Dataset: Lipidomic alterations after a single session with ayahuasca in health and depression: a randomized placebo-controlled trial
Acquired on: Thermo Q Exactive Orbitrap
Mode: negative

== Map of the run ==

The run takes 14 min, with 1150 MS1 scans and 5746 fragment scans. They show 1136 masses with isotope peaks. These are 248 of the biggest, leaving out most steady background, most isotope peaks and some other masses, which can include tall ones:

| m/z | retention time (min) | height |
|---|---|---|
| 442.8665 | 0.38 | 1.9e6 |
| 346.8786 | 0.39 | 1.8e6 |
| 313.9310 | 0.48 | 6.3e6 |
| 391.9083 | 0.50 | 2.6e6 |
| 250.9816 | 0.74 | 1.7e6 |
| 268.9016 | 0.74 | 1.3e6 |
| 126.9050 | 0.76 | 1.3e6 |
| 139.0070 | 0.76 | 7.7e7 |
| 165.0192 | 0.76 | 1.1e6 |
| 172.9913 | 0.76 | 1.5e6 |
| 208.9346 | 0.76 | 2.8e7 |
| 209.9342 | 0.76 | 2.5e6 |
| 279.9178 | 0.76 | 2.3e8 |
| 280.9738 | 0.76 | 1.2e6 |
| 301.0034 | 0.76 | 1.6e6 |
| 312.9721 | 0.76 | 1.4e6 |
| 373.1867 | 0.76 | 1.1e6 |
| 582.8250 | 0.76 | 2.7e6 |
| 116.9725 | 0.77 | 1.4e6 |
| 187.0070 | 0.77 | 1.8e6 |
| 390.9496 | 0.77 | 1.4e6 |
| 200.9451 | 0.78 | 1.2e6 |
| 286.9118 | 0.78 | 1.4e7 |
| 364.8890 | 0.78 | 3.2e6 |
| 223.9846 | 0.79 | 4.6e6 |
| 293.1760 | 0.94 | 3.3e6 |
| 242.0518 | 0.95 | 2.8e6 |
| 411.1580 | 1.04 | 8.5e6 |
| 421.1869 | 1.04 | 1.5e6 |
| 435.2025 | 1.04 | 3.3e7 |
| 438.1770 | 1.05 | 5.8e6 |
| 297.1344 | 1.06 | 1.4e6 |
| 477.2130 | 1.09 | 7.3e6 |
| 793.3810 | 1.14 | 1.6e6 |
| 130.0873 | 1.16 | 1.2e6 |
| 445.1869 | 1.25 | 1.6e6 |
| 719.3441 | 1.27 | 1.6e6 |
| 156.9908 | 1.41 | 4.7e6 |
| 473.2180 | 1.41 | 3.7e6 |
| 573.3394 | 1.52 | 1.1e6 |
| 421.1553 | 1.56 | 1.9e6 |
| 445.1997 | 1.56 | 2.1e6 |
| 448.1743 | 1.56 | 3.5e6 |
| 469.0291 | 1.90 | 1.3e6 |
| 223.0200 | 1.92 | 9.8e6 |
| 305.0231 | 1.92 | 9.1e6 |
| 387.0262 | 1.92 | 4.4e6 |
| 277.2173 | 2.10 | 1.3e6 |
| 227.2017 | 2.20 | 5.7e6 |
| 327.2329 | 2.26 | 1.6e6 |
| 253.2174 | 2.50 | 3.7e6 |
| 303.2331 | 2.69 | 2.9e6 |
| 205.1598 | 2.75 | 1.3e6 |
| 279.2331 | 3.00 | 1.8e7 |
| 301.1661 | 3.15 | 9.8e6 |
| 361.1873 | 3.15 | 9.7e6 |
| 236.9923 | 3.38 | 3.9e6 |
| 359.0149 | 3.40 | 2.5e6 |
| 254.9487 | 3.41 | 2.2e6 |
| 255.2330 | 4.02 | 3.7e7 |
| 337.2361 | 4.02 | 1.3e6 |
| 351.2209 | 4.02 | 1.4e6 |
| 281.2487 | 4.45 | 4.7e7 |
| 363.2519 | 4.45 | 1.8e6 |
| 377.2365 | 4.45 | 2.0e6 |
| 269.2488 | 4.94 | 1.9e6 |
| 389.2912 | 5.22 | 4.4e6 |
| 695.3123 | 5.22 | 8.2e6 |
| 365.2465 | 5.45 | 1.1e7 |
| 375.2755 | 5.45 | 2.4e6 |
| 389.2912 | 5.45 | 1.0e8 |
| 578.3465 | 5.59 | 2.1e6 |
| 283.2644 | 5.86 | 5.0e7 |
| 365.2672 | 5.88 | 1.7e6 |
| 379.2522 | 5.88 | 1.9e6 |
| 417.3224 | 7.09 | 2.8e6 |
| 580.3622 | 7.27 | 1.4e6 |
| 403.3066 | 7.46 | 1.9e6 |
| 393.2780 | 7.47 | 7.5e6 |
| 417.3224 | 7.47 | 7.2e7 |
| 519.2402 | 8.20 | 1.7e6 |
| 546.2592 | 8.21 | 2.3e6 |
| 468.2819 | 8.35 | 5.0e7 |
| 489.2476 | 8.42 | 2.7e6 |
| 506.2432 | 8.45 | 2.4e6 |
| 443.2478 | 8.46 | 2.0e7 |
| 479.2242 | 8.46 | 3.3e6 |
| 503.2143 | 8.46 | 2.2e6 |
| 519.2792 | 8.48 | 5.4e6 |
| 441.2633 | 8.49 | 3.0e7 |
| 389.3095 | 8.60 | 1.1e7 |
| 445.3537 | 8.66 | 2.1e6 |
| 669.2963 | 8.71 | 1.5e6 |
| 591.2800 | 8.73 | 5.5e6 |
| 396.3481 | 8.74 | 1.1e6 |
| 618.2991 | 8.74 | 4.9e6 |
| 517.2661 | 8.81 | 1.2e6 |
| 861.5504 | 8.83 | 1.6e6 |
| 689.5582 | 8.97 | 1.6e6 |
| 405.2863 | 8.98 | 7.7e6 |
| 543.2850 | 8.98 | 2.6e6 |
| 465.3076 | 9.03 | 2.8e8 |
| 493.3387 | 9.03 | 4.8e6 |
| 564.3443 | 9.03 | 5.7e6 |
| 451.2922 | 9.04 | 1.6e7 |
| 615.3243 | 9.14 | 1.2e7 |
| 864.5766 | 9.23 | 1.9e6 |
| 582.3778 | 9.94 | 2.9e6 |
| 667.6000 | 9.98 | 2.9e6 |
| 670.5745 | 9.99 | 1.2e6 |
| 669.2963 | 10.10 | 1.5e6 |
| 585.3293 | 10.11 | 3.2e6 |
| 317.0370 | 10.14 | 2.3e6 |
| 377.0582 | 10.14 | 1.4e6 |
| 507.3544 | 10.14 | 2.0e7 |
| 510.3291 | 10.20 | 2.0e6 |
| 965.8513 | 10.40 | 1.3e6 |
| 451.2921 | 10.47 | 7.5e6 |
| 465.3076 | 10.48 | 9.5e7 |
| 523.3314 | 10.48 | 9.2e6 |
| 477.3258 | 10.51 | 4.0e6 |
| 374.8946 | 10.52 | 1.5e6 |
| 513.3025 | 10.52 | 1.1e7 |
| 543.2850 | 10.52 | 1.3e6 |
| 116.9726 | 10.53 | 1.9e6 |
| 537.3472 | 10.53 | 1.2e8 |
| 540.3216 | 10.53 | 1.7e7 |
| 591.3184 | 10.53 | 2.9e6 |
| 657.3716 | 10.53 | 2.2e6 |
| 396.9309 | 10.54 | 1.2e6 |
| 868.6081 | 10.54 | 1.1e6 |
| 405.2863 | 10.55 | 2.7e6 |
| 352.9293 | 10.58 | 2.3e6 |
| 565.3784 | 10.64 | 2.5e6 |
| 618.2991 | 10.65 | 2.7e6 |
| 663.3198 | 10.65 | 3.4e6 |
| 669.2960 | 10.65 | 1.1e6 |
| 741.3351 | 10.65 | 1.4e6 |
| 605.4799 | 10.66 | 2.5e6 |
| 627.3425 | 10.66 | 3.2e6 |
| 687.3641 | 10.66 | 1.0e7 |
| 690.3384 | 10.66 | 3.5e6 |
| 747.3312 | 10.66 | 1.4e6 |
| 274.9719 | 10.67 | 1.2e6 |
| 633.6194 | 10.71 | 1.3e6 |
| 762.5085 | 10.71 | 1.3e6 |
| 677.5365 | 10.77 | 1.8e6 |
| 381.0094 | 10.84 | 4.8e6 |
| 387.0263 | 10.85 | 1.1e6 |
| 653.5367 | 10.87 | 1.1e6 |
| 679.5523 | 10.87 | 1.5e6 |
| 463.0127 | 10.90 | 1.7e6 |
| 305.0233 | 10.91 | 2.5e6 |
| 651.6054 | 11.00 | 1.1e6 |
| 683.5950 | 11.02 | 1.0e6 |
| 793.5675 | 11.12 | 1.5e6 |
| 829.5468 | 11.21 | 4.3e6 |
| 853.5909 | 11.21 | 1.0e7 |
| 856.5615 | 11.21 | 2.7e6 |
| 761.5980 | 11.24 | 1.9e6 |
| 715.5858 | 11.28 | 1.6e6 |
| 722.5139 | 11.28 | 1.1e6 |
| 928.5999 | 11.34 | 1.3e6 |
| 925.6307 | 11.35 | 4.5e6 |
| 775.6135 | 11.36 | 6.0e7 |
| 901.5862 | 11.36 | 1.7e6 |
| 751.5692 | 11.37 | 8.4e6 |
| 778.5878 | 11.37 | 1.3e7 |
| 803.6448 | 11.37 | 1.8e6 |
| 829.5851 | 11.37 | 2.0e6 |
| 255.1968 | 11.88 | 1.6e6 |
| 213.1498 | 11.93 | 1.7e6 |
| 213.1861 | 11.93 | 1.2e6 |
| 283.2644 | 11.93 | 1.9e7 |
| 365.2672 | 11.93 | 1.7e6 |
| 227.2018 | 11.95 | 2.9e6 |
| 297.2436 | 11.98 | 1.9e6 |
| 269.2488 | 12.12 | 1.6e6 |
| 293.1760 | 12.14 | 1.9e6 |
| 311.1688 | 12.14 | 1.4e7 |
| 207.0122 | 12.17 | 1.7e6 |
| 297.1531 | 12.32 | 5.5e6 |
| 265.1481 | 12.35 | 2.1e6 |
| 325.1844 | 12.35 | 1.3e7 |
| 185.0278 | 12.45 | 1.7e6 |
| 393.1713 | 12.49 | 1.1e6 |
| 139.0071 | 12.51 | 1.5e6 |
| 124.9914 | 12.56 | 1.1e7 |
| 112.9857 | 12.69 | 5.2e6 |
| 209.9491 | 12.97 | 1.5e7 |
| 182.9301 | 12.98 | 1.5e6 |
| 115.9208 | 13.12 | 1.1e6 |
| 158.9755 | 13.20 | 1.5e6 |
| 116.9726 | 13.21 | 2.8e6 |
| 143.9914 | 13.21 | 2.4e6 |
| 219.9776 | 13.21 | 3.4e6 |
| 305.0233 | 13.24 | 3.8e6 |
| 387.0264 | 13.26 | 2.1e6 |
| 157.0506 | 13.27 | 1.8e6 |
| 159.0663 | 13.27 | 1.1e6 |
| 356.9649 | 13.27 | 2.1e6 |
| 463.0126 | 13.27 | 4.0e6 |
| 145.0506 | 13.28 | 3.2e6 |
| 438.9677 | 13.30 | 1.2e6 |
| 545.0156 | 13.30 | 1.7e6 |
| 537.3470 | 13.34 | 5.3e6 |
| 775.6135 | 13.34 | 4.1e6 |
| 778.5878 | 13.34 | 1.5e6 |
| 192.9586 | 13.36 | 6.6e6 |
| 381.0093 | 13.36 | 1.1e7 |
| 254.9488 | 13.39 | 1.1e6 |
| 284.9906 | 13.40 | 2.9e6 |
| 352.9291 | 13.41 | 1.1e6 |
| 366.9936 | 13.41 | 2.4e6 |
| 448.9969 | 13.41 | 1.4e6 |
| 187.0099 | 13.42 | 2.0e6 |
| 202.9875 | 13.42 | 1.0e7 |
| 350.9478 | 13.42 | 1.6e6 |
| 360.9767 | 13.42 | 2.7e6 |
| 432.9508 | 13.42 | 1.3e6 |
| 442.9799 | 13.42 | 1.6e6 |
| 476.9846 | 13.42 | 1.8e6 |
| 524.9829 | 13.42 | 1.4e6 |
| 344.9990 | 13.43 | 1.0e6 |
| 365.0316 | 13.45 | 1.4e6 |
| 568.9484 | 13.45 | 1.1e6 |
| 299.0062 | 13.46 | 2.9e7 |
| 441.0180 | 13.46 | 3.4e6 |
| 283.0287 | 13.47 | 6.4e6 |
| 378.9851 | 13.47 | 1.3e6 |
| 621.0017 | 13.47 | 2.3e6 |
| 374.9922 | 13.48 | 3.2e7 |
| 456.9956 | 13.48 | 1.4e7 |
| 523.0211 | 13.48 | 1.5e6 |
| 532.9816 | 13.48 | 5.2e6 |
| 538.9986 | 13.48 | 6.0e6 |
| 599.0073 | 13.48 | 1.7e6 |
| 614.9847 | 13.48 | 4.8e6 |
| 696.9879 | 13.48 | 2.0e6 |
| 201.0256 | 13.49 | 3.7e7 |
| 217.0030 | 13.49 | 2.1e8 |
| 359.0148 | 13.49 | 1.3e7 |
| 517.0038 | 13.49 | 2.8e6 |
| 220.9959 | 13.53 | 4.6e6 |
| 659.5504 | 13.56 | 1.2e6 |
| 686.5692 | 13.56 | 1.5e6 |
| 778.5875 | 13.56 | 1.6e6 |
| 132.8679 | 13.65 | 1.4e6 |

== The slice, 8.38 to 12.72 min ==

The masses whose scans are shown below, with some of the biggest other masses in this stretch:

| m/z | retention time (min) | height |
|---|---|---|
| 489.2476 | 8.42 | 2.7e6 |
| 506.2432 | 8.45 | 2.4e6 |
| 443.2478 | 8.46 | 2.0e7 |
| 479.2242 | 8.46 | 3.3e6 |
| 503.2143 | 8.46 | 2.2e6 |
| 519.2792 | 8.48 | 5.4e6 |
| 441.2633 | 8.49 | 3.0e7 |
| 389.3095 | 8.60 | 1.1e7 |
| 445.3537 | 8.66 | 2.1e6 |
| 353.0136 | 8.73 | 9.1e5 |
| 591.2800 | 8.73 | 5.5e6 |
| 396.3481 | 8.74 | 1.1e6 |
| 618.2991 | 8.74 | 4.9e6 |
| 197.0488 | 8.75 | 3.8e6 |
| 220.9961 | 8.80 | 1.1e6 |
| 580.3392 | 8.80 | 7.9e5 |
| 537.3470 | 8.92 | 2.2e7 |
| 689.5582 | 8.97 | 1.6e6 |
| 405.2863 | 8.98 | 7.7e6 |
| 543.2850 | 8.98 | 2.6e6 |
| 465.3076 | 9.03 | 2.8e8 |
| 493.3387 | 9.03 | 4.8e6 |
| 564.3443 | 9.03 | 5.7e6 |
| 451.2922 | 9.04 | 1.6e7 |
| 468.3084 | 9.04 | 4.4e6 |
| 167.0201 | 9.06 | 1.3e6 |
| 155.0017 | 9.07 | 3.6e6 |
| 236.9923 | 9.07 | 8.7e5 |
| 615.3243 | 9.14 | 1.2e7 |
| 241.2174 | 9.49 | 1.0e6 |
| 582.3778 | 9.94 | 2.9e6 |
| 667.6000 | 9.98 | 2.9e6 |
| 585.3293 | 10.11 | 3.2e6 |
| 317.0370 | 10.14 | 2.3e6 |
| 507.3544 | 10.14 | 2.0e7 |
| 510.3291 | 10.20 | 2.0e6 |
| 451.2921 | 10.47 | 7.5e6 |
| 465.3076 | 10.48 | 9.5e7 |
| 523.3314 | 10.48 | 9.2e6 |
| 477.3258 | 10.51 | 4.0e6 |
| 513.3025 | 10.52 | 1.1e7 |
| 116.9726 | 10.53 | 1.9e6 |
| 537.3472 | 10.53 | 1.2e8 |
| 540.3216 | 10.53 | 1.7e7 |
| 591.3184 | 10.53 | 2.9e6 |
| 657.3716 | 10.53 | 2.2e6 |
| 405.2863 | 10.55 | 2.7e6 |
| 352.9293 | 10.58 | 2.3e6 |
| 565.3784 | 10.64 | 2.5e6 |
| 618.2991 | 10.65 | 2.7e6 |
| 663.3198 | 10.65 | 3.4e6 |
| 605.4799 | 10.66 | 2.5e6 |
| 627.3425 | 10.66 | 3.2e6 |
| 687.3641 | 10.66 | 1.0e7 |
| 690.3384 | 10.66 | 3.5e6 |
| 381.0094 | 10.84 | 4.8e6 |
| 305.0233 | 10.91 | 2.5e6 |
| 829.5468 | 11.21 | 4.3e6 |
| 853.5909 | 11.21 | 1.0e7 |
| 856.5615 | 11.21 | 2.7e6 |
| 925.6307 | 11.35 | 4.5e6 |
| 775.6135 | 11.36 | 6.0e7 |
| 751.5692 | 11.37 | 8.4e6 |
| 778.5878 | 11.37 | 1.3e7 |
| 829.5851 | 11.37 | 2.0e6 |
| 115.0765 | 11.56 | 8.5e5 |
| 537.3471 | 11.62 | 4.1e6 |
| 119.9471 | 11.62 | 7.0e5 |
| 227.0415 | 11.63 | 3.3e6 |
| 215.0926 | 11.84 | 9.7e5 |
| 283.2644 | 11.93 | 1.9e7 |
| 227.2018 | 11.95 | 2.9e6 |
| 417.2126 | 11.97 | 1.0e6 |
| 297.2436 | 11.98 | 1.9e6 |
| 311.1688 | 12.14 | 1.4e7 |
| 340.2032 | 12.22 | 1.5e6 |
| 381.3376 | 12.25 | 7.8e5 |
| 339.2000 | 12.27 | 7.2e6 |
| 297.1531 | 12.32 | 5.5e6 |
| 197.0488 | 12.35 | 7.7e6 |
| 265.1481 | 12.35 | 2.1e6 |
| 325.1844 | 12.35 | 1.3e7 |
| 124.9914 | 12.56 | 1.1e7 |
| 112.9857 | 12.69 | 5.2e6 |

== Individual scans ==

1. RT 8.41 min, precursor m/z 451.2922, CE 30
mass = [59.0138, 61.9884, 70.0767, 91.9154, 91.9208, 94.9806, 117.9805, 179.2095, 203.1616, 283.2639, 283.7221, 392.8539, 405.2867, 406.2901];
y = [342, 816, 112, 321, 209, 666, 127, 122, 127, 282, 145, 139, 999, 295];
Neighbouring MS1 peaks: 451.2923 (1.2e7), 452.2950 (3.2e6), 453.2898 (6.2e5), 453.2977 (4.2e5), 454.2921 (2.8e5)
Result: Losses from the precursor: CH2O2 to 405.2867. Small ions: 59.0138 C2H3O2-. No formula scored well. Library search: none.

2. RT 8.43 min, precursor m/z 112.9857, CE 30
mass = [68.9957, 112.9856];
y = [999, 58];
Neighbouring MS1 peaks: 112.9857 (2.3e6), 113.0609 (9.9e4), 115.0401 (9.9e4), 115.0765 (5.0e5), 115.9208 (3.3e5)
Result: [M-H]- of C2HF3O2, probably Trifluoroacetic acid, O=C(O)C(F)(F)F. (p = 0.77). Class: Carboxylic acids and derivatives. This scan alone may not settle the call.
Peaks:
- m/z 68.9957 CF3-
- m/z 112.9856 C2F3O2- (precursor)
Ranked candidates for C2HF3O2 [M-H]-:
- Trifluoroacetic acid, O=C(O)C(F)(F)F: 77%
- something else: 23%

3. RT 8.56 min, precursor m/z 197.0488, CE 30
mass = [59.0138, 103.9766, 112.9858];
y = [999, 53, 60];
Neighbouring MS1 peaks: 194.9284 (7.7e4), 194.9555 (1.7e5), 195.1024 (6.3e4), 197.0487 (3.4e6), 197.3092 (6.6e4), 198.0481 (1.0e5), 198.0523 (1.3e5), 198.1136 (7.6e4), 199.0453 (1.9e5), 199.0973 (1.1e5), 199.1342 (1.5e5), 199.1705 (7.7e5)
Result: Small ions: 59.0138 C2H3O2-. Ranked ion formulas (unconfirmed): C6H13O5S-, score 0.93. The first would be C6H14O5S as [M-H]-. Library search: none.

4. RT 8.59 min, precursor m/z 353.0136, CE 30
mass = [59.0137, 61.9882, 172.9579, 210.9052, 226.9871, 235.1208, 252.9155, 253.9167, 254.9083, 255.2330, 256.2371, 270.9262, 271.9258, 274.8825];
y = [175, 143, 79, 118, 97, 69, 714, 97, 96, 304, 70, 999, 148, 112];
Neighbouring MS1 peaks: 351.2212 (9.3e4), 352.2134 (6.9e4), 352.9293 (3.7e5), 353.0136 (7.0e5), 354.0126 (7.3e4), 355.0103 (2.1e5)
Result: Reads as inorganic or metal-containing ion. (p = 0.80)

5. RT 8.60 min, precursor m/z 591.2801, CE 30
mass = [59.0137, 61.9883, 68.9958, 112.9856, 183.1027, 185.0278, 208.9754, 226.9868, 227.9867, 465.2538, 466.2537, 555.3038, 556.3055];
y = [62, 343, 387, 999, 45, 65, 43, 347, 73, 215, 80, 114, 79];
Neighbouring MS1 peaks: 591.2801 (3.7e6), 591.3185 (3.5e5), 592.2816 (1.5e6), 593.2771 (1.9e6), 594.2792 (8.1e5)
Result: Losses from the precursor: HCl to 555.3038. Small ions: 59.0137 C2H3O2-. No formula scored well. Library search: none.

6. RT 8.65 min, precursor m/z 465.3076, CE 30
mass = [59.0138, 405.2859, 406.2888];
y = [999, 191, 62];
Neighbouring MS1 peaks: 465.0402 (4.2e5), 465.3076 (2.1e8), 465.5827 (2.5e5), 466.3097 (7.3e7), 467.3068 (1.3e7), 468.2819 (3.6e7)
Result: Losses from the precursor: C2H4O2 to 405.2859. Ranked ion formulas (unconfirmed): C23H45O9-, score 0.83; C24H41N4O5-, score 0.12. If C23H45O9-: fragments: 405.2859 C21H41O7-, 59.0138 C2H3O2-. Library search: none.

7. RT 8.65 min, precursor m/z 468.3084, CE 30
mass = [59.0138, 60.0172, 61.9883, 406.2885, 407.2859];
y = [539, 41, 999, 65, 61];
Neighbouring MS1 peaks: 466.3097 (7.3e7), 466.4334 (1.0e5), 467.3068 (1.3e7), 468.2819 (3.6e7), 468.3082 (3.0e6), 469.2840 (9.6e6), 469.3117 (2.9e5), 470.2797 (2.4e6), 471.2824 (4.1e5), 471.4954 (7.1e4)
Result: Small ions: 59.0138 C2H3O2-. Ranked ion formulas (unconfirmed): C24H42N3O6-, score 0.60; C22H47NO7P-, score 0.17. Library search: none. The spectrum may be mixed.

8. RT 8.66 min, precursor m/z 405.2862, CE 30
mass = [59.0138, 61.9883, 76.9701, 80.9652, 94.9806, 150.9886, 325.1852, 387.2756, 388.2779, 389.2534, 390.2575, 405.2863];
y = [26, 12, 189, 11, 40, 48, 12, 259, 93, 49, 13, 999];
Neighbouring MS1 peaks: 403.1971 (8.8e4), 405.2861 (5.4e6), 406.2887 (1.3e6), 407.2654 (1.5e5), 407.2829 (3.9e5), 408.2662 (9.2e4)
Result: Losses from the precursor: H2O to 387.2756. Small ions: 59.0138 C2H3O2-. No formula scored well. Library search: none.

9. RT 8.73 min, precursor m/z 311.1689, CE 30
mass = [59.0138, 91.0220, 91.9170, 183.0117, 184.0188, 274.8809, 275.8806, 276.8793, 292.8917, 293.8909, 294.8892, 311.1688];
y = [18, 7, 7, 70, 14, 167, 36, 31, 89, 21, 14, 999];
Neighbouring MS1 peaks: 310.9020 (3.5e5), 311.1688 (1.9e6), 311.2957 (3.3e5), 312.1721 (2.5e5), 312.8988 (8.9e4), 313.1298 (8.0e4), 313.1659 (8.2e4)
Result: Ion C17H27O3S-, likely [M-H]- of C17H28O3S; structure open.

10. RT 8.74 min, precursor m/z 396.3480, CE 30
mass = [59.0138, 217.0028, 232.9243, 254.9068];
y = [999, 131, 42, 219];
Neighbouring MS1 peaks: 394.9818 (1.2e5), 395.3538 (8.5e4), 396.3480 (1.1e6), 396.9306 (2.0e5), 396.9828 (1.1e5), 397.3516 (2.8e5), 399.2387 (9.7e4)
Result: Small ions: 59.0138 C2H3O2-. Ranked ion formulas (unconfirmed): C24H46NO3-, score 0.72. The first would be C24H47NO3 as [M-H]-. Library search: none.

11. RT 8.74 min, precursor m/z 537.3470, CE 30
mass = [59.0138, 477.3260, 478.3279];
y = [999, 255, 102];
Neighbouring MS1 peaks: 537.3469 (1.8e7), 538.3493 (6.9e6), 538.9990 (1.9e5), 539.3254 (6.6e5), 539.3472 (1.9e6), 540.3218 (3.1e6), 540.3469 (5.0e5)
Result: Losses from the precursor: C2H4O2 to 477.3260. Small ions: 59.0138 C2H3O2-. No formula scored well. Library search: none.

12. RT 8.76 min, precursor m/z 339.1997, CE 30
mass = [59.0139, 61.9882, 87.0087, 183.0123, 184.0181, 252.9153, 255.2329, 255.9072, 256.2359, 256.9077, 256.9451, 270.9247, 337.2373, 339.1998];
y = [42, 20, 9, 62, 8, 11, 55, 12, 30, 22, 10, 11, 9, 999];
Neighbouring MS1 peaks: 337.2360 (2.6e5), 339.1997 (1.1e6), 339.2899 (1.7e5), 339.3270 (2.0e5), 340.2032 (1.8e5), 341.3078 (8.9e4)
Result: Tentative composition C19H31O3S-.

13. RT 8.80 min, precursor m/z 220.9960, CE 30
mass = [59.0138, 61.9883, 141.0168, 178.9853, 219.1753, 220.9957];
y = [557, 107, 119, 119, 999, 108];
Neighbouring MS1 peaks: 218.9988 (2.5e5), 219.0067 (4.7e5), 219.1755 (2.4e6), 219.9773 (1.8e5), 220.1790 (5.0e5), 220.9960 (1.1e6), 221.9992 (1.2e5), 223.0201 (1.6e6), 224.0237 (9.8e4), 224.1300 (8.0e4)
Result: Losses from the precursor: C2H2O to 178.9853. Small ions: 59.0138 C2H3O2-. No formula scored well. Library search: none.

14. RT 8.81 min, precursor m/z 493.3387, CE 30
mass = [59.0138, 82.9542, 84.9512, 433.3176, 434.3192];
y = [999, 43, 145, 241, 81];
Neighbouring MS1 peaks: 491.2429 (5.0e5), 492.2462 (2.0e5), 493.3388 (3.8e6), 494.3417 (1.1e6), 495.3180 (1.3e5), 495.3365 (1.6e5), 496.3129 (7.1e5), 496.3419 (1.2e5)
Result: Losses from the precursor: C2H4O2 to 433.3176. Ranked ion formulas (unconfirmed): C25H49O9-, score 0.83. If C25H49O9-: peaks explained: 433.3176 C23H45O7-, 59.0138 C2H3O2-. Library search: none.

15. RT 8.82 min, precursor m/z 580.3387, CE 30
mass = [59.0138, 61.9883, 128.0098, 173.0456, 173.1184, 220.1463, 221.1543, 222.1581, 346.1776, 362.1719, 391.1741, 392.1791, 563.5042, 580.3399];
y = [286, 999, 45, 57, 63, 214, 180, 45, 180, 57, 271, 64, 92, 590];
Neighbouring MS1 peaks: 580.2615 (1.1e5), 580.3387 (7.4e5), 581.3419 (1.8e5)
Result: Small ions: 173.1184 C9H17O3-, 173.0456 C7H9O5-, 59.0138 C2H3O2-. Ranked ion formulas (unconfirmed): C33H46N3O6-, score 0.30. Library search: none.

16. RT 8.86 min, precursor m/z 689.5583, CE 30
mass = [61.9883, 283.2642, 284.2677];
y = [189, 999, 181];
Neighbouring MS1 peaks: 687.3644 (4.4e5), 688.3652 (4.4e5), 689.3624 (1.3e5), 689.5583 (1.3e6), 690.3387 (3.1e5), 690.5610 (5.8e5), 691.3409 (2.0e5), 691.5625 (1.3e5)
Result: Ranked ion formulas (unconfirmed): C38H78N2O6P-, score 0.13. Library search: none.

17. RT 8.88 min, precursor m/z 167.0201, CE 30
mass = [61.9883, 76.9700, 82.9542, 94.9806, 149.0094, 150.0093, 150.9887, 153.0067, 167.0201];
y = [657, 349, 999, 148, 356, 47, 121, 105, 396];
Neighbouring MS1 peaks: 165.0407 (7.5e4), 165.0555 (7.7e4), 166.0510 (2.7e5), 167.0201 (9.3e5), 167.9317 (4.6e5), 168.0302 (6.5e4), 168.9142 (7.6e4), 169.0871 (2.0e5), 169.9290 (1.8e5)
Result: Reads as magnesium adduct ion (MgC3H10NO3Cl-). (p = 0.72)

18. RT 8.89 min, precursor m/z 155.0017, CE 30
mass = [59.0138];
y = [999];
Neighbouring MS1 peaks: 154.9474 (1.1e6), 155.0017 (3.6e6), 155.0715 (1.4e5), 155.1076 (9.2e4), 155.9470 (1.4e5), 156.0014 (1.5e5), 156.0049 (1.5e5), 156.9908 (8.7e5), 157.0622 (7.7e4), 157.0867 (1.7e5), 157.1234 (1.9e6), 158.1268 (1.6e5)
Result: Small ions: 59.0138 C2H3O2-. Ranked ion formulas (unconfirmed): C3H7O5S-, score 0.79. The first would be C3H8O5S as [M-H]-. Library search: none.

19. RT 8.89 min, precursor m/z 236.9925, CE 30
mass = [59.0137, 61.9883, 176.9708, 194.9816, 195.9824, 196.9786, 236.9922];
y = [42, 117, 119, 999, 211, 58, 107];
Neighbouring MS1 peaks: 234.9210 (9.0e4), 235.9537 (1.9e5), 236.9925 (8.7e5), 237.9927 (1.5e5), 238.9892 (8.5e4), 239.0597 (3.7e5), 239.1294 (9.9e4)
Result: Reads as inorganic or metal-containing ion. (p = 0.80)

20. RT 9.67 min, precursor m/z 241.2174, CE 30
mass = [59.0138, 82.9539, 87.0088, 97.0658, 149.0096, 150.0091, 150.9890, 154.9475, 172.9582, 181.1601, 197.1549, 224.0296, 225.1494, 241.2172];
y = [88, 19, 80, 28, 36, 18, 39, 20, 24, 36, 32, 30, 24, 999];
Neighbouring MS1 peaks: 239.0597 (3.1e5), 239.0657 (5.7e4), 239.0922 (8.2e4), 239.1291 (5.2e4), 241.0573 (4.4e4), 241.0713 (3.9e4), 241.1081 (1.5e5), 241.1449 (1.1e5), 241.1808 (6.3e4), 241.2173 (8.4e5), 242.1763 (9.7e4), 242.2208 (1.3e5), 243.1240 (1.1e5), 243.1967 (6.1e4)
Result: Ion C15H29O2-, likely [M-H]- of C15H30O2; structure open.

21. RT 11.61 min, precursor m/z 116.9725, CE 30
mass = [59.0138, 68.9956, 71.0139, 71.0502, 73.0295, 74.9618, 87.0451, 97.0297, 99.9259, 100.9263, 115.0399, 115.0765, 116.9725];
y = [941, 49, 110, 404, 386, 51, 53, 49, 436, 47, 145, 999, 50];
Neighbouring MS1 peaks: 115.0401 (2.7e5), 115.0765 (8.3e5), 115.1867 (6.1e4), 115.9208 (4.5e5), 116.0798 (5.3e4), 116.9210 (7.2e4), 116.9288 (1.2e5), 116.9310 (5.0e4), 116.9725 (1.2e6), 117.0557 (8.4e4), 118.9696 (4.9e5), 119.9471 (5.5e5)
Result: No formula scored well. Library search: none.

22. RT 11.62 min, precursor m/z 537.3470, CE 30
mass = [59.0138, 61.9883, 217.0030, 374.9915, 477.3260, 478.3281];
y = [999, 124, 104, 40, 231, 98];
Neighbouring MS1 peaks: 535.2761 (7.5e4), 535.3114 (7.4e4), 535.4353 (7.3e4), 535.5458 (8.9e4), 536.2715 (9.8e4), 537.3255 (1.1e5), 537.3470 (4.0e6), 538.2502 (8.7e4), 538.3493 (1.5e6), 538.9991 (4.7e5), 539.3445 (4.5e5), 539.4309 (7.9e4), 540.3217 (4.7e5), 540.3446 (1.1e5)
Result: Losses from the precursor: C2H4O2 to 477.3260. Small ions: 59.0138 C2H3O2-. No formula scored well. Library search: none.

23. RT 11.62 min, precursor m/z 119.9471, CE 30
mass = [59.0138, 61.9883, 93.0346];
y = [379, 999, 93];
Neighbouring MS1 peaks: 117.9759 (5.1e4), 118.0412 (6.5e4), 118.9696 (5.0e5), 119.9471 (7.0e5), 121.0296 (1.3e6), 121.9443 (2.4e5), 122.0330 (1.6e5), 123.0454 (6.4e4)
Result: No formula scored well. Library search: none.

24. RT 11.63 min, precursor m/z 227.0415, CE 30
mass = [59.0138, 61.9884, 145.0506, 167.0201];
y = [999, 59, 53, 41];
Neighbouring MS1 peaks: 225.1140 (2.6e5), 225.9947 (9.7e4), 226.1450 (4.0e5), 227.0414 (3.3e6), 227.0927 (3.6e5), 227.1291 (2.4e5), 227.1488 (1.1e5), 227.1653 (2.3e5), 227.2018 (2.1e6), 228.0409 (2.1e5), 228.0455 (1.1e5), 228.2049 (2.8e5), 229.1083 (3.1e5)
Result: Ranked ion formulas (unconfirmed): C7H15O4S2-, score 0.76; C6H11O9-, score 0.17. The first would be C7H16O4S2 as [M-H]-. If C7H15O4S2-: assigned ions: 167.0201 C5H11O2S2-, 145.0506 C6H9O4-, 59.0138 C2H3O2-. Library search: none.

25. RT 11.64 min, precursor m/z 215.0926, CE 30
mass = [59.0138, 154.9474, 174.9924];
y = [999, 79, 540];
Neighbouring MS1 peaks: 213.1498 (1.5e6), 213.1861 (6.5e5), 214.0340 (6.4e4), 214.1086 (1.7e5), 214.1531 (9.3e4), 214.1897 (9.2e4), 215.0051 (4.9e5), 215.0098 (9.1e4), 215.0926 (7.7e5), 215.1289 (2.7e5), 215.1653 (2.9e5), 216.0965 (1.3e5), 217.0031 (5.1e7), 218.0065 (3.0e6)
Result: Tentative composition C10H15O5-. (p = 0.76) The spectrum may be mixed.
Peaks:
- m/z 59.0138 C2H3O2-

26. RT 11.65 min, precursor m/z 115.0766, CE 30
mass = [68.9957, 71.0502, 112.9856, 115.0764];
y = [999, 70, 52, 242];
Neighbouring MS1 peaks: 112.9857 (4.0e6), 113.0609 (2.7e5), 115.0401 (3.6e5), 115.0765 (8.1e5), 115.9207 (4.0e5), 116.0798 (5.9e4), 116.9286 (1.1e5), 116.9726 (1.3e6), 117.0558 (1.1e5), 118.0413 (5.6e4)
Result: Ion C6H11O2-, likely [M-H]- of C6H12O2; structure open. Some main peaks are unassigned, so the spectrum may be mixed.

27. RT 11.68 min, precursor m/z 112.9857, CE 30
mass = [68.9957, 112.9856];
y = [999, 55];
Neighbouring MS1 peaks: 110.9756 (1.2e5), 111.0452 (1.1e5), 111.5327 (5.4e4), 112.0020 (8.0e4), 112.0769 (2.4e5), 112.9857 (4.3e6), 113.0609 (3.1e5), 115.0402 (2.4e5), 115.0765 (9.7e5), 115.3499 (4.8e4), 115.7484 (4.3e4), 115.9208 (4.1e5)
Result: [M-H]- of C2HF3O2; best candidate, uncertain: Trifluoroacetic acid, O=C(O)C(F)(F)F. (p = 0.54).
Peaks:
- m/z 68.9957 CF3-
- m/z 112.9856 C2F3O2- (precursor)
Ranked candidates for C2HF3O2 [M-H]-:
- Trifluoroacetic acid, O=C(O)C(F)(F)F: 54%
- 2,2-difluoro-2-hydroxyacetyl fluoride, O=C(F)C(O)(F)F: 10%
- difluoromethyl carbonofluoridate, O=C(F)OC(F)F: 5%
- something else: 31%

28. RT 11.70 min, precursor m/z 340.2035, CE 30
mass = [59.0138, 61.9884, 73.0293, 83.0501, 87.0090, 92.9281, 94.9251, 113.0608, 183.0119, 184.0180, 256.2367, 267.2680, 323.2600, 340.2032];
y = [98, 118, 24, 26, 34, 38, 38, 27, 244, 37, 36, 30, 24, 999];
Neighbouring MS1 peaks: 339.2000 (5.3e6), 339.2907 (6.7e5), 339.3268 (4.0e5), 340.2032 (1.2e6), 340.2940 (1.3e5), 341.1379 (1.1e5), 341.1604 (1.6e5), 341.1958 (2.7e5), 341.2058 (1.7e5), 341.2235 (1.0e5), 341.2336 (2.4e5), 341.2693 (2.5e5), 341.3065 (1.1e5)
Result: The ion is C19H31O3S-. (p = 0.91) Class: Benzene and substituted derivatives. The selected precursor is its M+1 isotope peak.

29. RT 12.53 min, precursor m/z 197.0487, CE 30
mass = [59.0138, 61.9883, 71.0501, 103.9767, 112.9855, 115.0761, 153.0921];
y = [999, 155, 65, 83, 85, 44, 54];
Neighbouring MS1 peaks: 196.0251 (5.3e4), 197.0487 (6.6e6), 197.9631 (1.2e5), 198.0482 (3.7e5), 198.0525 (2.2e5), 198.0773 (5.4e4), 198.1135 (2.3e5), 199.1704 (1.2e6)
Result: Ranked ion formulas (unconfirmed): C6H13O5S-, score 0.74. If C6H13O5S-: fragment formulas: 115.0761 C6H11O2-, 71.0501 C4H7O-, 59.0138 C2H3O2-. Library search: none.

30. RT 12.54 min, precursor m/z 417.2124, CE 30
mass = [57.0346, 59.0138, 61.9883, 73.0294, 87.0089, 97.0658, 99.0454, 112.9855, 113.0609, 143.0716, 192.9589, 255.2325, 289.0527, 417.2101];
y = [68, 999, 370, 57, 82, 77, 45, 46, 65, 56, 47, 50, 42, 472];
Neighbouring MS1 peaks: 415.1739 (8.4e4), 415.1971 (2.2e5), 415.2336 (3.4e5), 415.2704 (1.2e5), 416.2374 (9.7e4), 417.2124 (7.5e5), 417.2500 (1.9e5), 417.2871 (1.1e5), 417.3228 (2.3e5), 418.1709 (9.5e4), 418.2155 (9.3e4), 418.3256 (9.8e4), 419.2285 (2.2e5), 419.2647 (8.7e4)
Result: Tentative composition C20H33O9-. The call may need more than this one scan. (p = 0.66).
Peaks:
- m/z 57.0346 C3H5O-
- m/z 59.0138 C2H3O2-
- m/z 73.0294 C3H5O2-
- m/z 87.0089 C3H3O3-
- m/z 97.0658 C6H9O-
- m/z 99.0454 C5H7O2-
- m/z 113.0609 C6H9O2-
- m/z 143.0716 C7H11O3-
- m/z 255.2325 C16H31O2-
- m/z 417.2101 C20H33O9- (precursor)

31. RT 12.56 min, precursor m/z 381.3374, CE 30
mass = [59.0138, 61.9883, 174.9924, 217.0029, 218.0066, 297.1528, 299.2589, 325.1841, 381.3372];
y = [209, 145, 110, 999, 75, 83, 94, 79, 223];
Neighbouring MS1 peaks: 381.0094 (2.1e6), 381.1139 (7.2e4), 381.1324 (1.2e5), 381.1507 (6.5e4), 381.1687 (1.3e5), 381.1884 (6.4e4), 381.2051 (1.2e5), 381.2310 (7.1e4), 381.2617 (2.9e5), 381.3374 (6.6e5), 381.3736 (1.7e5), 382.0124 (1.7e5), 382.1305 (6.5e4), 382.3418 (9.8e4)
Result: Tentative composition C24H45O3-. Some main peaks are unassigned, so the spectrum may be mixed. The spectrum may be mixed.

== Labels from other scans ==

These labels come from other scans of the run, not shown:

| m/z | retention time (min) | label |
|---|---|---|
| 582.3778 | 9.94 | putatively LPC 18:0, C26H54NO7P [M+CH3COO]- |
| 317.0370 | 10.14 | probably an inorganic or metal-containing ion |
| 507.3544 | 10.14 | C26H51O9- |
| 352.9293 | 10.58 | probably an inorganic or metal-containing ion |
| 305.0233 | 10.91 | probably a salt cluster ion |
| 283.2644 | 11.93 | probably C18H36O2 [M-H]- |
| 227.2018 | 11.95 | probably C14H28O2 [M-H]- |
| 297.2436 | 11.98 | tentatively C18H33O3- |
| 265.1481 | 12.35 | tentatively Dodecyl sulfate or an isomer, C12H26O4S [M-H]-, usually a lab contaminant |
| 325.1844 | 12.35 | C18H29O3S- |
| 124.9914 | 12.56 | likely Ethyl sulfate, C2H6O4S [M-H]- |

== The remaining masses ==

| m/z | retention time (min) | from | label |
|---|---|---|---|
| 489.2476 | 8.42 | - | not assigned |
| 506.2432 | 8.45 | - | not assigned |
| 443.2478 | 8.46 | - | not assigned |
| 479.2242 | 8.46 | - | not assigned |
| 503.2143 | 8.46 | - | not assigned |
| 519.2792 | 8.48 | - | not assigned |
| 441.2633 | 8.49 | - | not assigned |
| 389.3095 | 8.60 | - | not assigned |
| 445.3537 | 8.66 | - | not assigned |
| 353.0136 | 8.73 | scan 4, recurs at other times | probably an inorganic or metal-containing ion (perhaps background, or a peak's tail) |
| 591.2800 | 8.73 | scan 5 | not assigned |
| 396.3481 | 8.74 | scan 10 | not assigned |
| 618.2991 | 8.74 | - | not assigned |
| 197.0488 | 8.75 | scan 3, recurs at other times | not assigned (perhaps background, or a peak's tail) |
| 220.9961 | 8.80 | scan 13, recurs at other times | not assigned (perhaps background, or a peak's tail) |
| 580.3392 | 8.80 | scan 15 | not assigned |
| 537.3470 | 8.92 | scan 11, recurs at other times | not assigned (perhaps background, or a peak's tail) |
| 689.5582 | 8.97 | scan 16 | not assigned |
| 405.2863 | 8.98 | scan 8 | not assigned |
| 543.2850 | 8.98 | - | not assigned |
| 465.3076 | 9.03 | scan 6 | not assigned |
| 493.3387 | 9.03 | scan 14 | not assigned |
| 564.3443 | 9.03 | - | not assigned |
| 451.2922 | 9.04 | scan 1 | not assigned |
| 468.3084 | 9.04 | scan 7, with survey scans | probably an isotope peak of 465.3076 |
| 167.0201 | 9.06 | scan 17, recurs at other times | probably a magnesium adduct ion (perhaps background, or a peak's tail) |
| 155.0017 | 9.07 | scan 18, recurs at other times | not assigned (perhaps background, or a peak's tail) |
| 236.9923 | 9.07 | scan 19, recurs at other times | probably an inorganic or metal-containing ion (perhaps background, or a peak's tail) |
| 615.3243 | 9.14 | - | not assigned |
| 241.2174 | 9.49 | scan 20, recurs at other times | probably C15H30O2 [M-H]- (perhaps background, or a peak's tail) |
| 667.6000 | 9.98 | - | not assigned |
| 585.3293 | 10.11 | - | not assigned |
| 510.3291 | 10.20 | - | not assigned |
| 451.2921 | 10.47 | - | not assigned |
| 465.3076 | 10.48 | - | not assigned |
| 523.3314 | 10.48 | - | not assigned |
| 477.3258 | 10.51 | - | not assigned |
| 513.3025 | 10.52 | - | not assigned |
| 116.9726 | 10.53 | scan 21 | not assigned |
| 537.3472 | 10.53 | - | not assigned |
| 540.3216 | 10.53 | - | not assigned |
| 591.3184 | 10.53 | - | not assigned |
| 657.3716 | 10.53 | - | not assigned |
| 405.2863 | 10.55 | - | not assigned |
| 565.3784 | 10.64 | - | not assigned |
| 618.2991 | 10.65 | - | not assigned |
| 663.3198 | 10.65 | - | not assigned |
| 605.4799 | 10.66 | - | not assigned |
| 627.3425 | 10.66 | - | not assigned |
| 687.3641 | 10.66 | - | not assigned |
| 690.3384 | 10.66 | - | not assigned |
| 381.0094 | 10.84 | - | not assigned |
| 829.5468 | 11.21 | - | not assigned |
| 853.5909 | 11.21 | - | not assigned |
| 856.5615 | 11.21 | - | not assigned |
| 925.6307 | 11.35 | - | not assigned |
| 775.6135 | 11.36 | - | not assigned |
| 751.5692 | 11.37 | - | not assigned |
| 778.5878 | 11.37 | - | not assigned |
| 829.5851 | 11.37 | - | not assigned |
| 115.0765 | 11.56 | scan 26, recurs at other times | probably C6H12O2 [M-H]- (the spectrum may be mixed) (perhaps background, or a peak's tail) |
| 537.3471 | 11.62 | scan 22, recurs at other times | not assigned (perhaps background, or a peak's tail) |
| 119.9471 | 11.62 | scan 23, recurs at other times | not assigned (perhaps background, or a peak's tail) |
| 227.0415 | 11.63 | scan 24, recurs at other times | not assigned (perhaps background, or a peak's tail) |
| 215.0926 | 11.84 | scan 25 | tentatively C10H15O5- (the spectrum may be mixed) |
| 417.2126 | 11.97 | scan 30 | tentatively C20H33O9- |
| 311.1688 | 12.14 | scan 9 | probably C17H28O3S [M-H]- |
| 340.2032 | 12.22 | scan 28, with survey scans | probably an isotope peak of 339.2000 |
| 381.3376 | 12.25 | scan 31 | tentatively C24H45O3- (the spectrum may be mixed) |
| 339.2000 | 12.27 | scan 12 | tentatively C19H31O3S- |
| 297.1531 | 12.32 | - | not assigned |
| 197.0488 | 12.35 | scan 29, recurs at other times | not assigned (perhaps background, or a peak's tail) |
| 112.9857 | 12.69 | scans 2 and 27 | likely Trifluoroacetic acid, C2HF3O2 [M-H]-, usually a lab contaminant |